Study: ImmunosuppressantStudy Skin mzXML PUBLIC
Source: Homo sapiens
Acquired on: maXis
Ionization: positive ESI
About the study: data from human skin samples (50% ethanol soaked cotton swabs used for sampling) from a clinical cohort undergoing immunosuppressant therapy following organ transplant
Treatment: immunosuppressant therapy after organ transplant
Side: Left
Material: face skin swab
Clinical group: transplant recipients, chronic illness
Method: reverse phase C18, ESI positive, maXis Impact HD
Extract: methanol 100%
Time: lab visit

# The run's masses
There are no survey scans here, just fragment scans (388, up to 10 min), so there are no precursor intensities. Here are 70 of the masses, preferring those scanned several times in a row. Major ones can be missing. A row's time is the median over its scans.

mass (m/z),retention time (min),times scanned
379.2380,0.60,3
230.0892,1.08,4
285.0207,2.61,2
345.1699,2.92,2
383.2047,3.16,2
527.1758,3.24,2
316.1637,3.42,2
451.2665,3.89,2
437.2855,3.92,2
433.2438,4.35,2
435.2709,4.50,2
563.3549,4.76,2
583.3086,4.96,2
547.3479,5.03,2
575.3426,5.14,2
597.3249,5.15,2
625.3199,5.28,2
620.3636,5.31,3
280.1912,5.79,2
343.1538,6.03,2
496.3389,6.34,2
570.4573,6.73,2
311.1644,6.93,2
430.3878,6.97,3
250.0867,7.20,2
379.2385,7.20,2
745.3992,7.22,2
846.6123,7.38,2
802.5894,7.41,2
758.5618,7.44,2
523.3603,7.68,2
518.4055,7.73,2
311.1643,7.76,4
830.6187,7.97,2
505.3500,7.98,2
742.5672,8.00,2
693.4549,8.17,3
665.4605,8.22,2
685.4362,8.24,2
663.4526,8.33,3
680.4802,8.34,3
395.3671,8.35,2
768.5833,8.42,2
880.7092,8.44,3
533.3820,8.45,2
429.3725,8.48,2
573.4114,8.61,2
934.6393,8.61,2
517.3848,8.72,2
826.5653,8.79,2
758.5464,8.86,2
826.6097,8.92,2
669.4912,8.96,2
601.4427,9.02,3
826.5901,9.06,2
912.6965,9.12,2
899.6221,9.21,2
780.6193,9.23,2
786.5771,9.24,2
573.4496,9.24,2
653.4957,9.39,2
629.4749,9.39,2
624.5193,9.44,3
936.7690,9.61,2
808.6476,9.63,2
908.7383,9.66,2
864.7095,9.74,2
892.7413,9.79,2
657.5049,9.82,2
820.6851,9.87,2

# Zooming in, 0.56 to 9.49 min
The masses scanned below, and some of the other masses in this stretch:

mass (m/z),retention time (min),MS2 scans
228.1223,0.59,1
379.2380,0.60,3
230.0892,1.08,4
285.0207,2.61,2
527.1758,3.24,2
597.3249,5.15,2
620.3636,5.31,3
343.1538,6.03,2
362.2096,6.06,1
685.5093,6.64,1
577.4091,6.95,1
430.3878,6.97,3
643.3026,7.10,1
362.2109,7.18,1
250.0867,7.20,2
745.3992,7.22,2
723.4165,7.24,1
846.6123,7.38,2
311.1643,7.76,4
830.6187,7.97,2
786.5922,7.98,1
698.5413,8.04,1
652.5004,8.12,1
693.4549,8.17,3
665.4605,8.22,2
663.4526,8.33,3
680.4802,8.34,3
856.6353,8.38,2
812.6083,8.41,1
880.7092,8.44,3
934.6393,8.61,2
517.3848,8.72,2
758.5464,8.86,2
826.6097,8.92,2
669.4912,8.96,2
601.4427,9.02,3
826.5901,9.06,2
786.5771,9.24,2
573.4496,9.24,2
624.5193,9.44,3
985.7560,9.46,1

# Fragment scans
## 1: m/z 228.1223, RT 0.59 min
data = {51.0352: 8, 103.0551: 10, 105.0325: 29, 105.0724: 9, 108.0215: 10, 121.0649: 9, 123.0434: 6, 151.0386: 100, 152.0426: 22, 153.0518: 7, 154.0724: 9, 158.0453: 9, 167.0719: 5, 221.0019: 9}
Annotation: Best ion formula, uncertain: C11H18NO4+. Confidence 0.74.
Assigned peaks:
  m/z 103.0551 C8H7+
  m/z 108.0215 C6H4O2+•
  m/z 121.0649 C8H9O+
  m/z 123.0434 C7H7O2+
  m/z 151.0386 C8H7O3+
  m/z 158.0453 C6H8NO4+ (loss of C5H10)

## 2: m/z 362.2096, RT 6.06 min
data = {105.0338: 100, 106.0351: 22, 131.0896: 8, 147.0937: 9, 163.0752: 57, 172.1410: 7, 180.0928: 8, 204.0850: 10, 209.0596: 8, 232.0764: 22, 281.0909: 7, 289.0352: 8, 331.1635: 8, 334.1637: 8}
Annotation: C24H28NO2+; most likely C24H27NO2 as [M+H]+. No structure assigned. This scan alone may not settle the call. Confidence 0.71.
Assigned peaks:
  m/z 105.0338 C7H5O+
  m/z 163.0752 C10H11O2+
  m/z 209.0596 C14H9O2+
  m/z 232.0764 C16H10NO+

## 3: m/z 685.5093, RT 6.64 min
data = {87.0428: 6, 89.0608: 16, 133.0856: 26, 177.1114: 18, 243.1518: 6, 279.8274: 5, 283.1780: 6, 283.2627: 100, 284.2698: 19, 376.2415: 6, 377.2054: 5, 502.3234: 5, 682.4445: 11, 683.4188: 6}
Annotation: Best ion formula, uncertain: C35H73O12+. Another ion of the same compound would help confirm this. Confidence 0.73.
Assigned peaks:
  m/z 89.0608 C4H9O2+
  m/z 133.0856 C6H13O3+
  m/z 177.1114 C8H17O4+

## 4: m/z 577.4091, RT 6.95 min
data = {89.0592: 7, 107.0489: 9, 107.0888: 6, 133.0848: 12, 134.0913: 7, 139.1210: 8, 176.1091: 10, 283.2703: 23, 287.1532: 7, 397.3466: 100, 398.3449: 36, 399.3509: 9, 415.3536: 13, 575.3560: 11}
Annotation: Composition C34H57O7+; not identified further. Confidence 0.94.
Assigned peaks:
  m/z 107.0489 C7H7O+
  m/z 397.3466 C28H45O+

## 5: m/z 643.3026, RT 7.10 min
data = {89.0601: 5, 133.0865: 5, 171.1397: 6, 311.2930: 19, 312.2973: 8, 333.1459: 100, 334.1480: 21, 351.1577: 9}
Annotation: Composition C40H44NaO6+; not identified further. Confidence 1.00.
Assigned peaks:
  m/z 333.1459 C20H22NaO3+

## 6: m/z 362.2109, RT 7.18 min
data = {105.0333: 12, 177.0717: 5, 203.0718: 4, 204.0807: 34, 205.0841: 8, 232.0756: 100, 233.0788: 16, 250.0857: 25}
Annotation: Octocrylene, C24H27NO2, [M+H]+, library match (level 2). SMILES CCCCC(CC)COC(=O)C(C#N)=C(c1ccccc1)c1ccccc1 Regioisomers cannot be ruled out by MS2.
Assigned peaks:
  m/z 105.0333 C7H5O+
  m/z 204.0807 C15H10N+ from *C(C#N)=C(c1ccccc1)c1ccccc1
  m/z 232.0756 C16H10NO+ from *C(=O)C(C#N)=C(c1ccccc1)c1ccccc1
  m/z 250.0857 C16H12NO2+ from *OC(=O)C(C#N)=C(c1ccccc1)c1ccccc1

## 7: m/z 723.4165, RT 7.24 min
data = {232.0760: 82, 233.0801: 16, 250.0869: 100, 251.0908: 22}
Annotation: Elutes with scan 6, and together they fit one molecule, C24H27NO2, as [M+H]+ there and [2M+H]+ here. The ion is then C48H55N2O4+.
Assigned peaks:
  m/z 232.0760 C16H10NO+
  m/z 250.0869 C16H12NO2+

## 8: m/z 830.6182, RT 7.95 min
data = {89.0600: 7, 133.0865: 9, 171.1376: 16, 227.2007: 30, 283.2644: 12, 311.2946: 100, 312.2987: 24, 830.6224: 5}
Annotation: C42H88NO14+; most likely C42H84O14 as [M+NH4]+. No structure assigned. Confidence 0.93.
Candidates for C42H84O14 [M+NH4]+, with the chance of each:
  CCCCCCCCCCCCCCCCCC(=O)OCCOCCOCCOCCOCCOCCOCCOCCOCCOCCOCCOCCO (0.49)
  CC(CCC(C(=O)OCCOCCOCCOCCOCCOCCOCCOCCOCCOCCOCCOCCO)C(C)CC(C)(C)C)CC(C)(C)C (0.03)
  other (0.48)
Assigned peaks:
  m/z 89.0600 C4H9O2+
  m/z 133.0865 C6H13O3+
  m/z 171.1376 C10H19O2+
  m/z 227.2007 C14H27O2+
  m/z 311.2946 C20H39O2+
  m/z 830.6224 C42H88NO14+ (precursor)

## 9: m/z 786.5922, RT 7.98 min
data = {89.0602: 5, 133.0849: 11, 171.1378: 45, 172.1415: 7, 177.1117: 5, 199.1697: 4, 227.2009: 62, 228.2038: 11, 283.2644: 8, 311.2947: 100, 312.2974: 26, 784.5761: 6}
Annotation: C40H84NO13+; most likely C40H80O13 as [M+NH4]+. No structure assigned. Confidence 0.95.
Candidates for C40H80O13 [M+NH4]+, with the chance of each:
  CCCCCCCCCCCCCCCCCC(=O)OCCOCCOCCOCCOCCOCCOCCOCCOCCOCCOCCO (0.50)
  CC(C)CCCCCCCCCCCCCCC(=O)OCCOCCOCCOCCOCCOCCOCCOCCOCCOCCOCCO (in silico) (0.03)
  other (0.47)
Assigned peaks:
  m/z 89.0602 C4H9O2+
  m/z 171.1378 C10H19O2+
  m/z 177.1117 C8H17O4+
  m/z 199.1697 C12H23O2+
  m/z 227.2009 C14H27O2+
  m/z 311.2947 C20H39O2+

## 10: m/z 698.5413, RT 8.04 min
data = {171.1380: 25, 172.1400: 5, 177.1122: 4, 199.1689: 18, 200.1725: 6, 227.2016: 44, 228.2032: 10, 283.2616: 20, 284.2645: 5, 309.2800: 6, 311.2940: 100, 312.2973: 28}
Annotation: C36H76NO11+; most likely C36H72O11 as [M+NH4]+. No structure assigned. Confidence 0.95.
Candidates for C36H72O11 [M+NH4]+, with the chance of each:
  CCCCCCCCCCCCCCCCCC(=O)OCCOCCOCCOCCOCCOCCOCCOCCOCCO (0.48)
  other (0.52)
Assigned peaks:
  m/z 171.1380 C10H19O2+
  m/z 177.1122 C8H17O4+
  m/z 199.1689 C12H23O2+
  m/z 227.2016 C14H27O2+
  m/z 309.2800 C20H37O2+
  m/z 311.2940 C20H39O2+

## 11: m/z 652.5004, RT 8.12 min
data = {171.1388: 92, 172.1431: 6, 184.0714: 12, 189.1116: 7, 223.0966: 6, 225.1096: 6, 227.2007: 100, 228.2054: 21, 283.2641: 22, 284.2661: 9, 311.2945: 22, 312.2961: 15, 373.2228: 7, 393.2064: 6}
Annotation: Best ion formula, uncertain: C34H70NO10+. Confidence 0.56.
Assigned peaks:
  m/z 171.1388 C10H19O2+
  m/z 189.1116 C9H17O4+
  m/z 223.0966 C12H15O4+
  m/z 227.2007 C14H27O2+
  m/z 311.2945 C20H39O2+

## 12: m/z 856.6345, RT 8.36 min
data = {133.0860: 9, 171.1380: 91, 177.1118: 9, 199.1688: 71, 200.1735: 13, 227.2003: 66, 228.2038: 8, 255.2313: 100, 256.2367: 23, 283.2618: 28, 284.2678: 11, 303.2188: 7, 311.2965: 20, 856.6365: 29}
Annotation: C44H90NO14+; most likely C44H86O14 as [M+NH4]+. No structure assigned. Confidence 0.94.
Candidates for C44H86O14 [M+NH4]+, with the chance of each:
  CCCCCCCCCCCC(=O)OCCOCCOCCOCCOCCOCCOCCOCCOCCOCCOCCOC(=O)CCCCCCCCC (0.25)
  CCCCCCCCCCCCCC(=O)OCCOCCOCCOCCOCCOCCOCCOCCOCCOCCOCCOC(=O)CCCCCCC (in silico) (0.16)
  other (0.59)
Assigned peaks:
  m/z 133.0860 C6H13O3+
  m/z 171.1380 C10H19O2+
  m/z 177.1118 C8H17O4+
  m/z 199.1688 C12H23O2+
  m/z 227.2003 C14H27O2+
  m/z 255.2313 C16H31O2+
  m/z 311.2965 C20H39O2+

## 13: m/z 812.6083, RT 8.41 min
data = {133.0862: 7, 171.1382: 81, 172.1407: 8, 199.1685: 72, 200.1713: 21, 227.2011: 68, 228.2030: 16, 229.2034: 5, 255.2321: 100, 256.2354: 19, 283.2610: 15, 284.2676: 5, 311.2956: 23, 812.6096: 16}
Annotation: C42H86NO13+; most likely C42H82O13 as [M+NH4]+. No structure assigned. Confidence 0.94.
Candidates for C42H82O13 [M+NH4]+, with the chance of each:
  CCCCCCCCCCCC(=O)OCCOCCOCCOCCOCCOCCOCCOCCOCCOCCOC(=O)CCCCCCCCC (0.32)
  CCCCCCCCCCCCCC(=O)OCCOCCOCCOCCOCCOCCOCCOCCOCCOCCOC(=O)CCCCCCC (in silico) (0.09)
  other (0.59)
Assigned peaks:
  m/z 133.0862 C6H13O3+
  m/z 171.1382 C10H19O2+
  m/z 199.1685 C12H23O2+
  m/z 227.2011 C14H27O2+
  m/z 255.2321 C16H31O2+
  m/z 311.2956 C20H39O2+
  m/z 812.6096 C42H86NO13+ (precursor)

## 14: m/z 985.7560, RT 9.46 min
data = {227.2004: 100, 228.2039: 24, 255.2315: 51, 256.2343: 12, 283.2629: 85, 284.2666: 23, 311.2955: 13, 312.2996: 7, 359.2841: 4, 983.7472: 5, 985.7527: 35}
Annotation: [M+NH4]+ of C52H102O15; a weak lead is CCCCCCCCCCCCCCCC(=O)OCCOCCOCCOCCOCCOCCOCCOCCOCCOCCOCCOCCOC(=O)CCCCCCCCCCC or something close to it. What was isolated is the M+1 isotope of that ion. Confidence 0.60.

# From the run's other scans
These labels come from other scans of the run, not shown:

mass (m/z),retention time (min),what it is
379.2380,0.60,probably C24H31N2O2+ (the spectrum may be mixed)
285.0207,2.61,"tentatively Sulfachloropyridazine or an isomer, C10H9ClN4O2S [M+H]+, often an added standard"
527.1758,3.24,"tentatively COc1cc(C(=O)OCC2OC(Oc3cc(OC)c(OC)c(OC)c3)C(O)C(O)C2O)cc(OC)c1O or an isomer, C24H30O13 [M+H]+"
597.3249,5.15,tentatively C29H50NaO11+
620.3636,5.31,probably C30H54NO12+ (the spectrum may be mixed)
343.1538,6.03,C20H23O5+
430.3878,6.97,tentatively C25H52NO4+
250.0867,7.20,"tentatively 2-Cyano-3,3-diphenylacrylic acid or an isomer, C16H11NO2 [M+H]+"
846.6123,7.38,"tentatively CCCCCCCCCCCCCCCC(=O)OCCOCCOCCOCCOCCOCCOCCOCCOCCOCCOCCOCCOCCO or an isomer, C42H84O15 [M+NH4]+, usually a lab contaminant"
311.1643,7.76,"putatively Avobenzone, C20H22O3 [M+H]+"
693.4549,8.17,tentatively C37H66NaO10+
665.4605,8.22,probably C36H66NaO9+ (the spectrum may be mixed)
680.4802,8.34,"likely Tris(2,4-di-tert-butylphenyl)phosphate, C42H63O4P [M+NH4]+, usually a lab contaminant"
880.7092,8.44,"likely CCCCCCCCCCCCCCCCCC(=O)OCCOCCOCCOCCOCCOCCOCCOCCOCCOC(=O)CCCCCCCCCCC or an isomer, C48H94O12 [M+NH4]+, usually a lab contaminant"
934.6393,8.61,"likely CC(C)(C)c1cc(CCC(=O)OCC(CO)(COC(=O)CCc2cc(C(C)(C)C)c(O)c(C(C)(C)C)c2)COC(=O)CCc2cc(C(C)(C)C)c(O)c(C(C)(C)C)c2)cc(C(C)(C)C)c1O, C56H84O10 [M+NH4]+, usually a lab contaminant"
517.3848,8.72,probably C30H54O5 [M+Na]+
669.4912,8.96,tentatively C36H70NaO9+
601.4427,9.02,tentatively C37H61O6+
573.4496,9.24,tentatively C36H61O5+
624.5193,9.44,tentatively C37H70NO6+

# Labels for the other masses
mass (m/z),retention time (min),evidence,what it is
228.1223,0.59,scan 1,tentatively C11H18NO4+
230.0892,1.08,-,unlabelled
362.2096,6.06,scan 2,probably C24H27NO2 [M+H]+
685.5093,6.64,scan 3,tentatively C35H73O12+
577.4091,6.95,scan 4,C34H57O7+
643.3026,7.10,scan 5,C40H44NaO6+
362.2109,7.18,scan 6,"putatively Octocrylene, C24H27NO2 [M+H]+, usually a lab contaminant"
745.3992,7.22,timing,"probably [2M+Na]+ of the molecule that gives 362.2109 (putatively Octocrylene), usually a lab contaminant"
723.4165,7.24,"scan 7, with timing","probably [2M+H]+ of the molecule that gives 362.2109 (putatively Octocrylene), usually a lab contaminant"
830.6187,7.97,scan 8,probably C42H84O14 [M+NH4]+
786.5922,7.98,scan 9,probably C40H80O13 [M+NH4]+
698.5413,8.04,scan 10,probably C36H72O11 [M+NH4]+
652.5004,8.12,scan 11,tentatively C34H70NO10+
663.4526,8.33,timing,"probably [M+H]+ of the molecule that gives 680.4802 (likely Tris(2,4-di-tert-butylphenyl)phosphate), usually a lab contaminant"
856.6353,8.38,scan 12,probably C44H86O14 [M+NH4]+
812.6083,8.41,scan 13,probably C42H82O13 [M+NH4]+
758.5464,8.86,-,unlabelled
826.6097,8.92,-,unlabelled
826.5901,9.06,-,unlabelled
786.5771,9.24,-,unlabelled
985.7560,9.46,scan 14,perhaps an isotope peak of C52H106NO15+

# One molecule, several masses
- At 7.18 min, 3 masses probably come from one molecule, putatively Octocrylene (C24H27NO2), usually a lab contaminant: 362.2109 [M+H]+, 723.4165 [2M+H]+ and 745.3992 [2M+Na]+.
- At 8.34 min, 2 masses probably come from one molecule, likely Tris(2,4-di-tert-butylphenyl)phosphate (C42H63O4P), usually a lab contaminant: 680.4802 [M+NH4]+ and 663.4526 [M+H]+.